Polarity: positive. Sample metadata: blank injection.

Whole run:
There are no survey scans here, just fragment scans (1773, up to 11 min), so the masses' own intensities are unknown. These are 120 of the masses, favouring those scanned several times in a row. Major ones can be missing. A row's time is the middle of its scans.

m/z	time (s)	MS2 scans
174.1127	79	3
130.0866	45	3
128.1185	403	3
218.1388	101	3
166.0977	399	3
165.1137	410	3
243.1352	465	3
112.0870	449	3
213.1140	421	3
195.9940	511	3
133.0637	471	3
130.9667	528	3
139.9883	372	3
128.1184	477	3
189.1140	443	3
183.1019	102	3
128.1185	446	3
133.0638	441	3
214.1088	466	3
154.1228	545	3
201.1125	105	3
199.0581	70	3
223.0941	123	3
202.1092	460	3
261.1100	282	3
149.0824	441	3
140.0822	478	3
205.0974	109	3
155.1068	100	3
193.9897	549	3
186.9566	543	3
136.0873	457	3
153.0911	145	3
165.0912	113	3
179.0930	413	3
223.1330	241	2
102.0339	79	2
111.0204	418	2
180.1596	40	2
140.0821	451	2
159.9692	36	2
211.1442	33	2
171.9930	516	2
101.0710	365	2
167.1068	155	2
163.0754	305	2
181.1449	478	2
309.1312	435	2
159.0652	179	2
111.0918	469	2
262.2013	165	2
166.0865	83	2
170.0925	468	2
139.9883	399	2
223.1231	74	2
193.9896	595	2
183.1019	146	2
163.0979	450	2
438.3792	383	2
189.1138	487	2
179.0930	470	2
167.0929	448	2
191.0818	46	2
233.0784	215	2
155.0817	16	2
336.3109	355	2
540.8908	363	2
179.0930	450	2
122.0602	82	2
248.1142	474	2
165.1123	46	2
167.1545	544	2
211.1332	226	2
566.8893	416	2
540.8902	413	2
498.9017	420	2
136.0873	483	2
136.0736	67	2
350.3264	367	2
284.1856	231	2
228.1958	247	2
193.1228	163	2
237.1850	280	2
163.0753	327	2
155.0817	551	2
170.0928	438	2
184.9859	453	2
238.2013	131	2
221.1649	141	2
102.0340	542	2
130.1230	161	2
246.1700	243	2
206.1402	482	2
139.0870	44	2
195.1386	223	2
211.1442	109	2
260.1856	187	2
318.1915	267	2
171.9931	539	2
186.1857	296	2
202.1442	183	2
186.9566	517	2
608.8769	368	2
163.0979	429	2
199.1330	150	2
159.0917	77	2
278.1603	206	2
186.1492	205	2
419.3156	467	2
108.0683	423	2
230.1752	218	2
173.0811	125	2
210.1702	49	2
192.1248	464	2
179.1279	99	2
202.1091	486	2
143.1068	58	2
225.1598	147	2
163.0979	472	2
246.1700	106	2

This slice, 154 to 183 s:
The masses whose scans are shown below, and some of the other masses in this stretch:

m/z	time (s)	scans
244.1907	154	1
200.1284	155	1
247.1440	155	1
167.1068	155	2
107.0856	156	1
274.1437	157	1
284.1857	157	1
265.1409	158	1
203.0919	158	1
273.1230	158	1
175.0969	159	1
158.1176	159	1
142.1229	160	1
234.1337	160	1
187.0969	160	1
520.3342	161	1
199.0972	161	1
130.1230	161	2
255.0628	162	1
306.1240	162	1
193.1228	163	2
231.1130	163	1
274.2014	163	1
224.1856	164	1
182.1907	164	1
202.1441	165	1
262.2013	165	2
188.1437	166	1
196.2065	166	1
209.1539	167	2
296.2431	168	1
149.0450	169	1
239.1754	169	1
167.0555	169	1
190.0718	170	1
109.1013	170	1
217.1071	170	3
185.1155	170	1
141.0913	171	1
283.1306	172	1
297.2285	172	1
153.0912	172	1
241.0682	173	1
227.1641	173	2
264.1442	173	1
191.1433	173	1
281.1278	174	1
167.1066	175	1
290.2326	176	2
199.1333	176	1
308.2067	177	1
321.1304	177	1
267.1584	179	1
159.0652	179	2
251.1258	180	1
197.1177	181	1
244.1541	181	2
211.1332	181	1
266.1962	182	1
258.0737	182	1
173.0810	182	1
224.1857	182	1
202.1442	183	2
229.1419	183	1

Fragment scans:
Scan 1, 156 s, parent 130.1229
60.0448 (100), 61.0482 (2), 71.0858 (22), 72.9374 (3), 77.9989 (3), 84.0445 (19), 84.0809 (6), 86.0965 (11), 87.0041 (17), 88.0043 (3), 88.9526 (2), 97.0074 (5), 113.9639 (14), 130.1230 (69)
Likely formula C7H15NO ([M+H]+, ion C7H16NO+). Estimated probability 0.91.
Peaks: m/z 60.0448 C2H6NO+ (loss of C5H10); m/z 71.0858 C5H11+ (loss of C2H5NO); m/z 84.0809 C5H10N+ (loss of C2H6O); m/z 86.0965 C5H12N+ (loss of C2H4O); m/z 130.1230 C7H16NO+ precursor
Chance of each structure for C7H15NO [M+H]+: N-(2-methylbutyl)acetamide, CCC(C)CNC(C)=O, p=11%; N-pentylacetamide, CCCCCNC(C)=O, p=9%; N-(3-Methylbutyl)acetamide, CC(=O)NCCC(C)C, p=7%; none of these, p=73%

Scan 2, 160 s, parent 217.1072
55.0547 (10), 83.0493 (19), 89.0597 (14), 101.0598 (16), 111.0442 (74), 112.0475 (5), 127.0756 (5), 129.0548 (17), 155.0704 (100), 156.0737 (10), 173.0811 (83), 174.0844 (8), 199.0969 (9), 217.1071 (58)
Ion formula C10H17O5+; adduct and structure open. Estimated probability 0.99.
Peaks: m/z 55.0547 C4H7+; m/z 83.0493 C5H7O+; m/z 89.0597 C4H9O2+; m/z 101.0598 C5H9O2+; m/z 111.0442 C6H7O2+; m/z 127.0756 C7H11O2+ (loss of C3H6O3); m/z 129.0548 C6H9O3+ (loss of C4H8O2); m/z 155.0704 C8H11O3+ (loss of C2H6O2); m/z 173.0811 C8H13O4+ (loss of C2H4O); m/z 199.0969 C10H15O4+ (loss of H2O); m/z 217.1071 C10H17O5+ precursor

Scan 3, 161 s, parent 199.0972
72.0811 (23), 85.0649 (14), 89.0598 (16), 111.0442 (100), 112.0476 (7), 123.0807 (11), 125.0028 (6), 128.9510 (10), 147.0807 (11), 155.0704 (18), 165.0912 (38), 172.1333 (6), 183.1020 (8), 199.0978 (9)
Tentative composition C10H15O4+. Estimated probability 0.81.
Peaks: m/z 85.0649 C5H9O+; m/z 89.0598 C4H9O2+; m/z 111.0442 C6H7O2+ (loss of C4H8O2); m/z 123.0807 C8H11O+ (loss of C2H4O3); m/z 155.0704 C8H11O3+ (loss of C2H4O); m/z 199.0978 C10H15O4+ precursor

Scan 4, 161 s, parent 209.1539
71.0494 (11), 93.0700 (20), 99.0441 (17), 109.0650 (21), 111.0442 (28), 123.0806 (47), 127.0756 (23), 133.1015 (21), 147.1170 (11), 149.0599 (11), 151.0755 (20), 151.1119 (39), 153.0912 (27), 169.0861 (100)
Likely formula C13H20O2 ([M+H]+, ion C13H21O2+). Estimated probability 0.73.
Peaks: m/z 71.0494 C4H7O+; m/z 93.0700 C7H9+; m/z 99.0441 C5H7O2+; m/z 109.0650 C7H9O+; m/z 111.0442 C6H7O2+ (loss of C7H14); m/z 123.0806 C8H11O+ (loss of C5H10O); m/z 127.0756 C7H11O2+ (loss of C6H10); m/z 133.1015 C10H13+ (loss of C3H8O2); m/z 147.1170 C11H15+ (loss of C2H6O2); m/z 151.0755 C9H11O2+ (loss of C4H10); m/z 151.1119 C10H15O+ (loss of C3H6O); m/z 153.0912 C9H13O2+ (loss of C4H8)
Chance of each structure for C13H20O2 [M+H]+: CC(=O)C=CC12OC1(C)CCCC2(C)C, p=21%; 3,5,5-trimethyl-4-(3-oxobutyl)cyclohex-2-en-1-one, CC(=O)CCC1C(C)=CC(=O)CC1(C)C, p=9%; none of these, p=70%

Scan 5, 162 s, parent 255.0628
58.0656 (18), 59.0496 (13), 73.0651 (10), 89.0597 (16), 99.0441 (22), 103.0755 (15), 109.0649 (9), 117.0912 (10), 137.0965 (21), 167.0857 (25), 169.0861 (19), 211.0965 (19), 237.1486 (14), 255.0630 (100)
Low-mass fragments fit 117.0912 C6H13O2+, 109.0649 C7H9O+, 103.0755 C5H11O2+, 99.0441 C5H7O2+, 89.0597 C4H9O2+, 73.0651 C4H9O+, 59.0496 C3H7O+, 58.0656 C3H8N+. Often a marker: 89.0597 (polyethylene glycol unit); isomers are possible. Formula: undetermined. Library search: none.

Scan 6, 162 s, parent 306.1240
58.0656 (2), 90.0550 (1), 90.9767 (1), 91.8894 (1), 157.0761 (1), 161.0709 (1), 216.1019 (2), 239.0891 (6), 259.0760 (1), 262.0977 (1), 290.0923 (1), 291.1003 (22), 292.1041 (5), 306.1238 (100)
Low-mass fragments fit 90.0550 C3H8NO2+, 58.0656 C3H8N+. Candidate ion formulas, none certain: C18H16N3O2+, score 0.46. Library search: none.

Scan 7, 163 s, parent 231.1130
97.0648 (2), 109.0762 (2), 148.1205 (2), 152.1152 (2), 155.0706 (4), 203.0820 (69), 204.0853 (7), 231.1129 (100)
Likely formula C13H14N2O2 ([M+H]+, ion C13H15N2O2+). Estimated probability 0.79.
Peaks: m/z 203.0820 C11H11N2O2+ (loss of C2H4); m/z 231.1129 C13H15N2O2+ precursor

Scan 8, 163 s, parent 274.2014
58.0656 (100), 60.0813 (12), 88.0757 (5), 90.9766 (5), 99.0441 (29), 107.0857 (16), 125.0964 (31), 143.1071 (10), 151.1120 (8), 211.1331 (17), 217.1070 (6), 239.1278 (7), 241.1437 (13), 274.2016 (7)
Likely formula C14H27NO4 ([M+H]+, ion C14H28NO4+). Estimated probability 0.71.
Peaks: m/z 58.0656 C3H8N+; m/z 60.0813 C3H10N+; m/z 88.0757 C4H10NO+; m/z 99.0441 C5H7O2+; m/z 107.0857 C8H11+; m/z 125.0964 C8H13O+; m/z 143.1071 C8H15O2+; m/z 211.1331 C12H19O3+; m/z 274.2016 C14H28NO4+ precursor

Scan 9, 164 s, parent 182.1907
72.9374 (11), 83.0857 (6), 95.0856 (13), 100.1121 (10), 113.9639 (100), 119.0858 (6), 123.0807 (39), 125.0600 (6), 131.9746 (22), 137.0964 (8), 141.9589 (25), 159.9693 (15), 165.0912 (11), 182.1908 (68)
Tentative composition C12H24N+. Some main peaks are unassigned, so the spectrum may be mixed.

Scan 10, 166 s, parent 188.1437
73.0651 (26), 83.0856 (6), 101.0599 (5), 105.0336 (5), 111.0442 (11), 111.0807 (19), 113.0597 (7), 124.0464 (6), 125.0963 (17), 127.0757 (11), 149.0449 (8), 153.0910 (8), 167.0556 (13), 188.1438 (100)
Low-mass fragments fit 83.0856 C6H11+. Formula: undetermined. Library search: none.

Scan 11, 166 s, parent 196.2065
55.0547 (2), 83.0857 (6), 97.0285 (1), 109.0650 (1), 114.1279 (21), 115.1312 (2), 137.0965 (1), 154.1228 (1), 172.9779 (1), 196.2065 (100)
[M+H]+ of C13H25N; a weak lead is N,N-Dicyclohexylmethylamine, CN(C1CCCCC1)C1CCCCC1 or something close to it. Estimated probability 0.54.
Peaks: m/z 55.0547 C4H7+; m/z 83.0857 C6H11+; m/z 114.1279 C7H16N+ (loss of C6H10); m/z 196.2065 C13H26N+ precursor
Chance of each structure for C13H25N [M+H]+: N,N-Dicyclohexylmethylamine, CN(C1CCCCC1)C1CCCCC1, p=39%; none of these, p=61%

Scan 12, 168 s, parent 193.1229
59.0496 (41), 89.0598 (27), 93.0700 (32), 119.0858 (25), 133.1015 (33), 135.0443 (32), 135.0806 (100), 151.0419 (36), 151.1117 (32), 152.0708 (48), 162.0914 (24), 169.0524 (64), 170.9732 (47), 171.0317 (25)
Neutral losses: C2H2O to 151.1117, C2H4O2 to 133.1015. Low-mass fragments fit 135.0806 C9H11O+, 133.1015 C10H13+, 119.0858 C9H11+, 93.0700 C7H9+, 89.0598 C4H9O2+, 59.0496 C3H7O+. Often a marker: 89.0598 (polyethylene glycol unit); isomers are possible. Formula: undetermined. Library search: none.

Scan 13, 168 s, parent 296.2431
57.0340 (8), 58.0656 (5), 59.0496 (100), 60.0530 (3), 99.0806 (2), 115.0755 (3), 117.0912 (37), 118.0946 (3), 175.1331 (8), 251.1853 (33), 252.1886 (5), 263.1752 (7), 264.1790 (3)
Tentative composition C14H34NO5+. Estimated probability 0.71.
Peaks: m/z 57.0340 C3H5O+; m/z 59.0496 C3H7O+; m/z 117.0912 C6H13O2+; m/z 251.1853 C12H27O5+ (loss of C2H7N)
Chance of each structure for C14H30O5 [M+NH4]+: CCOCC(C)OCC(C)OCC(C)OCC(C)O, p=27%; 2-[2-[2-(2-ethoxypropoxy)propoxy]propoxy]propan-1-ol, CCOC(C)COC(C)COC(C)COC(C)CO, p=8%; CCOCCCOCCCOCCCOCCCO (in silico), p=3%; none of these, p=62%

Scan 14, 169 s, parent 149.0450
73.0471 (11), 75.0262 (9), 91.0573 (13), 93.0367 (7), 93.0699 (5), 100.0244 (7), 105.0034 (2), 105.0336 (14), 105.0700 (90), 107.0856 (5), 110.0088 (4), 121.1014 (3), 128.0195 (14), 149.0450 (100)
Formula: undetermined. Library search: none.

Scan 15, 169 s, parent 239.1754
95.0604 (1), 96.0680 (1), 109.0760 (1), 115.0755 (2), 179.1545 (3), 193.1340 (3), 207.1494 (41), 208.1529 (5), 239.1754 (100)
Likely formula C13H22N2O2 ([M+H]+, ion C13H23N2O2+). Estimated probability 0.73.
Peaks: m/z 115.0755 C6H11O2+; m/z 179.1545 C11H19N2+ (loss of C2H4O2); m/z 193.1340 C11H17N2O+ (loss of C2H6O); m/z 207.1494 C12H19N2O+ (loss of CH4O); m/z 239.1754 C13H23N2O2+ precursor

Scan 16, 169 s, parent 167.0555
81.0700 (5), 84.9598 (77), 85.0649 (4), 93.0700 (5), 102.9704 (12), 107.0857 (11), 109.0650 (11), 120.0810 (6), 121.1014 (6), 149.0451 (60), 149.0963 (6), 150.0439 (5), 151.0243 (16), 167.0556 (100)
Tentative composition C6H7N4O2+. The call may need more than this one scan.

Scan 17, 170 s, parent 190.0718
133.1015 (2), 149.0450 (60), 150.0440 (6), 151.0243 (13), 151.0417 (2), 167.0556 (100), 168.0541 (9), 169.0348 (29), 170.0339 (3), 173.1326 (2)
Reads as siloxane background ion. Estimated probability 0.95.

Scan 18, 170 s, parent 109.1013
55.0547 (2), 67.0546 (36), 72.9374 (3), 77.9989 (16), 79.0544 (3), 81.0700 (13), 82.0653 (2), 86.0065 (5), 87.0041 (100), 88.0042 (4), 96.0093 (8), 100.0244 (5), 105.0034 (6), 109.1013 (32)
Ion formula C8H13+; adduct and structure open. This scan alone may not settle the call. Some main peaks are unassigned, so the spectrum may be mixed.

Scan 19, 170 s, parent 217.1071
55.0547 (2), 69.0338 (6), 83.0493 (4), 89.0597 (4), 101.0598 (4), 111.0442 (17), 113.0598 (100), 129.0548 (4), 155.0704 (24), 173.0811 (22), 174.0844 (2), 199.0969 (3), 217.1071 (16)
[M+H]+ of C10H16O5; a weak lead is Lactone G (AA-DEG), O=C1CCCCC(=O)OCCOCCO1 or something close to it. Estimated probability 0.52.
Peaks: m/z 69.0338 C4H5O+; m/z 111.0442 C6H7O2+; m/z 113.0598 C6H9O2+; m/z 129.0548 C6H9O3+ (loss of C4H8O2); m/z 155.0704 C8H11O3+ (loss of C2H6O2); m/z 173.0811 C8H13O4+ (loss of C2H4O); m/z 217.1071 C10H17O5+ precursor
Chance of each structure: Lactone G (AA-DEG), O=C1CCCCC(=O)OCCOCCO1 as [M+H]+, p=30%; bis(2-hydroxyethyl) hexanedioate, O=C(CCCCC(=O)OCCO)OCCO as [M+H-H2O]+, p=21%; none of these, p=49%

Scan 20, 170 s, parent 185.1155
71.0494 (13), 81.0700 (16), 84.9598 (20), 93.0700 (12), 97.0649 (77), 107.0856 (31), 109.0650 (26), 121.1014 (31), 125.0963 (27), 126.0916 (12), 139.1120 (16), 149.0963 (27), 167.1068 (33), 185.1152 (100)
Low-mass fragments fit 126.0916 C7H12NO+, 125.0963 C8H13O+, 121.1014 C9H13+, 109.0650 C7H9O+, 107.0856 C8H11+, 97.0649 C6H9O+, 93.0700 C7H9+, 81.0700 C6H9+, 71.0494 C4H7O+. Formula: undetermined. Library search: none.

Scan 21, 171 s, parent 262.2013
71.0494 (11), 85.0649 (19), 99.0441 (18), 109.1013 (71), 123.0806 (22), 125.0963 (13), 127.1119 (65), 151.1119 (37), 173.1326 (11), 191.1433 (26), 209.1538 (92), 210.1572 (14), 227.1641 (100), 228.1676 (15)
Likely formula C13H24O4 ([M+NH4]+, ion C13H28NO4+). Estimated probability 0.99.
Peaks: m/z 71.0494 C4H7O+; m/z 85.0649 C5H9O+; m/z 99.0441 C5H7O2+; m/z 109.1013 C8H13+; m/z 123.0806 C8H11O+; m/z 125.0963 C8H13O+; m/z 127.1119 C8H15O+; m/z 151.1119 C10H15O+; m/z 173.1326 C13H17+; m/z 191.1433 C13H19O+; m/z 209.1538 C13H21O2+ (loss of 2 H2O + NH3); m/z 227.1641 C13H23O3+ (loss of H2O + NH3)
Chance of each structure for C13H24O4 [M+NH4]+: CC(=O)CCC(O)C1(C)CCC(C(C)(C)O)O1, p=11%; none of these, p=89%

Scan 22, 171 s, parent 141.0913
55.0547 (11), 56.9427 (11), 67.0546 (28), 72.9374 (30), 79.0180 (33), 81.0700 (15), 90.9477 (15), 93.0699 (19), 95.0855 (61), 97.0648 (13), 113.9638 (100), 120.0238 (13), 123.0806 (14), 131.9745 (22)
Ion formula C8H13O2+; adduct and structure open. This ion alone may not settle the call. Some main peaks are unassigned, so the spectrum may be mixed.

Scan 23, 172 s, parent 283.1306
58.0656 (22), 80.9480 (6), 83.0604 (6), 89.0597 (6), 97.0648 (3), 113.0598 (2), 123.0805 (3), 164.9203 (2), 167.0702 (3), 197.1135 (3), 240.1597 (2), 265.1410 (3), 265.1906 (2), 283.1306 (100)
Low-mass fragments fit 123.0805 C8H11O+, 113.0598 C6H9O2+, 97.0648 C6H9O+, 89.0597 C4H9O2+, 83.0604 C4H7N2+, 58.0656 C3H8N+. Often a marker: 89.0597 (polyethylene glycol unit); isomers are possible. Formula: undetermined. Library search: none.

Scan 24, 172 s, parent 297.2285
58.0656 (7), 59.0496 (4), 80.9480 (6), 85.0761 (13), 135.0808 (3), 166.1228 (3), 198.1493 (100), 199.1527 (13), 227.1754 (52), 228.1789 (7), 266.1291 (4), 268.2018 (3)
Low-mass fragments fit 85.0761 C4H9N2+, 58.0656 C3H8N+. Candidate ion formulas, none certain: C15H29N4O2+, score 0.19. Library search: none.

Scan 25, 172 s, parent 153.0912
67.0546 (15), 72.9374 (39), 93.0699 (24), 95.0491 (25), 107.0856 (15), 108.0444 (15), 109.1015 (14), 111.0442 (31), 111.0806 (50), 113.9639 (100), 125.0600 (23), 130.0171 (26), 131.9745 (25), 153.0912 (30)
Likely formula C9H12O2 ([M+H]+, ion C9H13O2+). Estimated probability 0.78.
Peaks: m/z 67.0546 C5H7+ (loss of C4H6O2); m/z 93.0699 C7H9+ (loss of C2H4O2); m/z 95.0491 C6H7O+ (loss of C3H6O); m/z 107.0856 C8H11+ (loss of CH2O2); m/z 109.1015 C8H13+ (loss of CO2); m/z 111.0442 C6H7O2+ (loss of C3H6); m/z 111.0806 C7H11O+ (loss of C2H2O); m/z 125.0600 C7H9O2+ (loss of C2H4); m/z 153.0912 C9H13O2+ precursor
Chance of each structure for C9H12O2 [M+H]+: 2-Propenyl 2,4-hexadienoate, C=CCOC(=O)C=CC=CC, p=8%; 4-(5-methyl-2-furanyl)-2-butanone, CC(=O)CCc1ccc(C)o1, p=3%; none of these, p=89%

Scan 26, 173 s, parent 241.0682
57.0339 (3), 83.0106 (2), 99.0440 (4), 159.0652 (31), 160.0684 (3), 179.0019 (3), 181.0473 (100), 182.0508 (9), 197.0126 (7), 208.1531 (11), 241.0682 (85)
Likely triacetin, CC(=O)OCC(COC(C)=O)OC(C)=O (C9H14O6, [M+Na]+). Estimated probability 0.87. Likely class: Glycerolipids.
Peaks: m/z 159.0652 C7H11O4+ (loss of C2H3NaO2); m/z 181.0473 C7H10NaO4+ (loss of C2H4O2); m/z 241.0682 C9H14NaO6+ precursor
Chance of each structure for C9H14O6 [M+Na]+: triacetin, CC(=O)OCC(COC(C)=O)OC(C)=O, p=87%; none of these, p=13%

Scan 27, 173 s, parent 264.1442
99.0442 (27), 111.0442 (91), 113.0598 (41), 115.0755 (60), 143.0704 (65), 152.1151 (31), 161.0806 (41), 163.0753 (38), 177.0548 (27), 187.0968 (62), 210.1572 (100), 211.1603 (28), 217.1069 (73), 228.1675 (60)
Likely formula C11H18O6 ([M+NH4]+, ion C11H22NO6+). This scan alone may not settle the call. Estimated probability 0.75.
Peaks: m/z 99.0442 C5H7O2+; m/z 111.0442 C6H7O2+; m/z 113.0598 C6H9O2+; m/z 115.0755 C6H11O2+; m/z 143.0704 C7H11O3+; m/z 161.0806 C7H13O4+; m/z 163.0753 C10H11O2+; m/z 187.0968 C9H15O4+ (loss of C2H7NO2); m/z 217.1069 C10H17O5+ (loss of CH5NO)

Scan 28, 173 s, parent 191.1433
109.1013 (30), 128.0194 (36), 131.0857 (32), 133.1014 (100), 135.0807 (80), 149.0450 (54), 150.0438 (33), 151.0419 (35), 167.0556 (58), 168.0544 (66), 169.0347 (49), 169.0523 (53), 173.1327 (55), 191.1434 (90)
Ion formula C13H19O+; adduct and structure open. Estimated probability 0.99.
Peaks: m/z 109.1013 C8H13+ (loss of C5H6O); m/z 131.0857 C10H11+ (loss of C3H8O); m/z 133.1014 C10H13+ (loss of C3H6O); m/z 135.0807 C9H11O+ (loss of C4H8); m/z 173.1327 C13H17+ (loss of H2O); m/z 191.1434 C13H19O+ precursor
Chance of each structure for C13H18O [M+H]+: 4-(2,6,6-trimethylcyclohex-2-en-1-ylidene)but-3-en-2-one, CC(=O)C=C=C1C(C)=CCCC1(C)C, p=13%; 4-(2,4,4-trimethylcyclohexa-1,5-dien-1-yl)but-3-en-2-one, CC(=O)C=CC1=C(C)CC(C)(C)C=C1, p=5%; none of these, p=82%

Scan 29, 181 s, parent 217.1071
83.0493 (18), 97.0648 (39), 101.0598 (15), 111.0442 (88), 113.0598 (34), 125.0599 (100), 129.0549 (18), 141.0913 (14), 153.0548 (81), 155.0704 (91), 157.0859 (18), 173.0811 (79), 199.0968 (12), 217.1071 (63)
Tentative composition C10H17O5+. Estimated probability 0.59.
Peaks: m/z 83.0493 C5H7O+; m/z 97.0648 C6H9O+; m/z 101.0598 C5H9O2+; m/z 111.0442 C6H7O2+; m/z 113.0598 C6H9O2+; m/z 125.0599 C7H9O2+ (loss of C3H8O3); m/z 129.0549 C6H9O3+ (loss of C4H8O2); m/z 141.0913 C8H13O2+ (loss of C2H4O3); m/z 153.0548 C8H9O3+; m/z 155.0704 C8H11O3+ (loss of C2H6O2); m/z 157.0859 C8H13O3+ (loss of C2H4O2); m/z 173.0811 C8H13O4+ (loss of C2H4O); m/z 199.0968 C10H15O4+ (loss of H2O); m/z 217.1071 C10H17O5+ precursor

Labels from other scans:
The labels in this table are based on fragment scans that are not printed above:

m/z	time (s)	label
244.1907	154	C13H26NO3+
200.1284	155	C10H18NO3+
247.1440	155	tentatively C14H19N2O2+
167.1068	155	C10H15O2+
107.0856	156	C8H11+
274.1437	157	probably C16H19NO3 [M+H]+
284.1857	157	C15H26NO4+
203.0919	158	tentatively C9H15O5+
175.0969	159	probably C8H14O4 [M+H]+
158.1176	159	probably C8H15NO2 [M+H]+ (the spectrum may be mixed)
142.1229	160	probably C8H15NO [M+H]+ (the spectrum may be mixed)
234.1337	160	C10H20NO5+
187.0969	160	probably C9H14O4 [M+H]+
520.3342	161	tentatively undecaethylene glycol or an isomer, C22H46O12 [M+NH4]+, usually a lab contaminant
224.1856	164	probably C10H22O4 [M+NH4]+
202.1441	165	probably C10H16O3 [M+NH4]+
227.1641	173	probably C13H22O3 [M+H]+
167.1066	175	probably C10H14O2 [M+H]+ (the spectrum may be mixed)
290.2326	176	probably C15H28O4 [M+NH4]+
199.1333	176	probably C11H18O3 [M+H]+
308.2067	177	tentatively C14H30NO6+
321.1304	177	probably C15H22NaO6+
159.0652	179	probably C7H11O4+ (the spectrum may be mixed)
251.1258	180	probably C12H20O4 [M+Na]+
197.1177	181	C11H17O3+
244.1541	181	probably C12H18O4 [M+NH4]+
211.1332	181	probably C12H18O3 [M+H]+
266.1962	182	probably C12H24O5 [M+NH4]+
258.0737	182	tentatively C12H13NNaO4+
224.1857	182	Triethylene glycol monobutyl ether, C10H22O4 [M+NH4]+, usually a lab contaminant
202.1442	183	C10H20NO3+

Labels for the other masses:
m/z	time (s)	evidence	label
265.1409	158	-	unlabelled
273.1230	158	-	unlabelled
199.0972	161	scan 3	tentatively C10H15O4+
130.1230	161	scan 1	probably C7H15NO [M+H]+
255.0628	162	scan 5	unlabelled
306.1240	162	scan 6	unlabelled
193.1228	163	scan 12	unlabelled
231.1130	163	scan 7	probably C13H14N2O2 [M+H]+
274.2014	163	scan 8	probably C14H27NO4 [M+H]+
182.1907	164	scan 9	tentatively C12H24N+ (the spectrum may be mixed)
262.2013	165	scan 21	probably C13H24O4 [M+NH4]+
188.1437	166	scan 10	unlabelled
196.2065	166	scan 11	tentatively N,N-Dicyclohexylmethylamine or an isomer, C13H25N [M+H]+, usually a lab contaminant
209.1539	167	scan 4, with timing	probably [M+H-2H2O]+ of the molecule that gives 262.2013 (C13H24O4)
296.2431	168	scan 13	tentatively C14H34NO5+
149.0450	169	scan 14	unlabelled
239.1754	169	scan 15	probably C13H22N2O2 [M+H]+
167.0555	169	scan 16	tentatively C6H7N4O2+
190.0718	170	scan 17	probably a siloxane background ion
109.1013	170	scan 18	probably C8H13+ (the spectrum may be mixed)
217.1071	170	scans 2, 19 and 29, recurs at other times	tentatively Lactone G (AA-DEG) or an isomer, C10H16O5 [M+H]+, usually a lab contaminant (perhaps background, or a peak's tail)
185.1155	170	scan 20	unlabelled
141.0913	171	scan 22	probably C8H13O2+ (the spectrum may be mixed)
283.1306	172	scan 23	unlabelled
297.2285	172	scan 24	unlabelled
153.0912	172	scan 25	probably C9H12O2 [M+H]+
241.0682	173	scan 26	likely triacetin, C9H14O6 [M+Na]+
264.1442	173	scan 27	probably C11H18O6 [M+NH4]+
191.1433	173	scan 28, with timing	probably [M+H-2H2O]+ of the molecule that gives 227.1641 (C13H22O3)
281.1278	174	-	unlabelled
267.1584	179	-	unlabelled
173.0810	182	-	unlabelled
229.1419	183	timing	probably [M+Na]+ of the molecule that gives 224.1857 (Triethylene glycol monobutyl ether), usually a lab contaminant

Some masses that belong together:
- At 165 s, 2 masses probably come from one molecule, C13H24O4: 262.2013 [M+NH4]+ and 209.1539 [M+H-2H2O]+.
- At 173 s, 2 masses probably come from one molecule, C13H22O3: 227.1641 [M+H]+ and 191.1433 [M+H-2H2O]+.
- At 182 s, 2 masses probably come from one molecule, Triethylene glycol monobutyl ether (C10H22O4), usually a lab contaminant: 224.1857 [M+NH4]+ and 229.1419 [M+Na]+.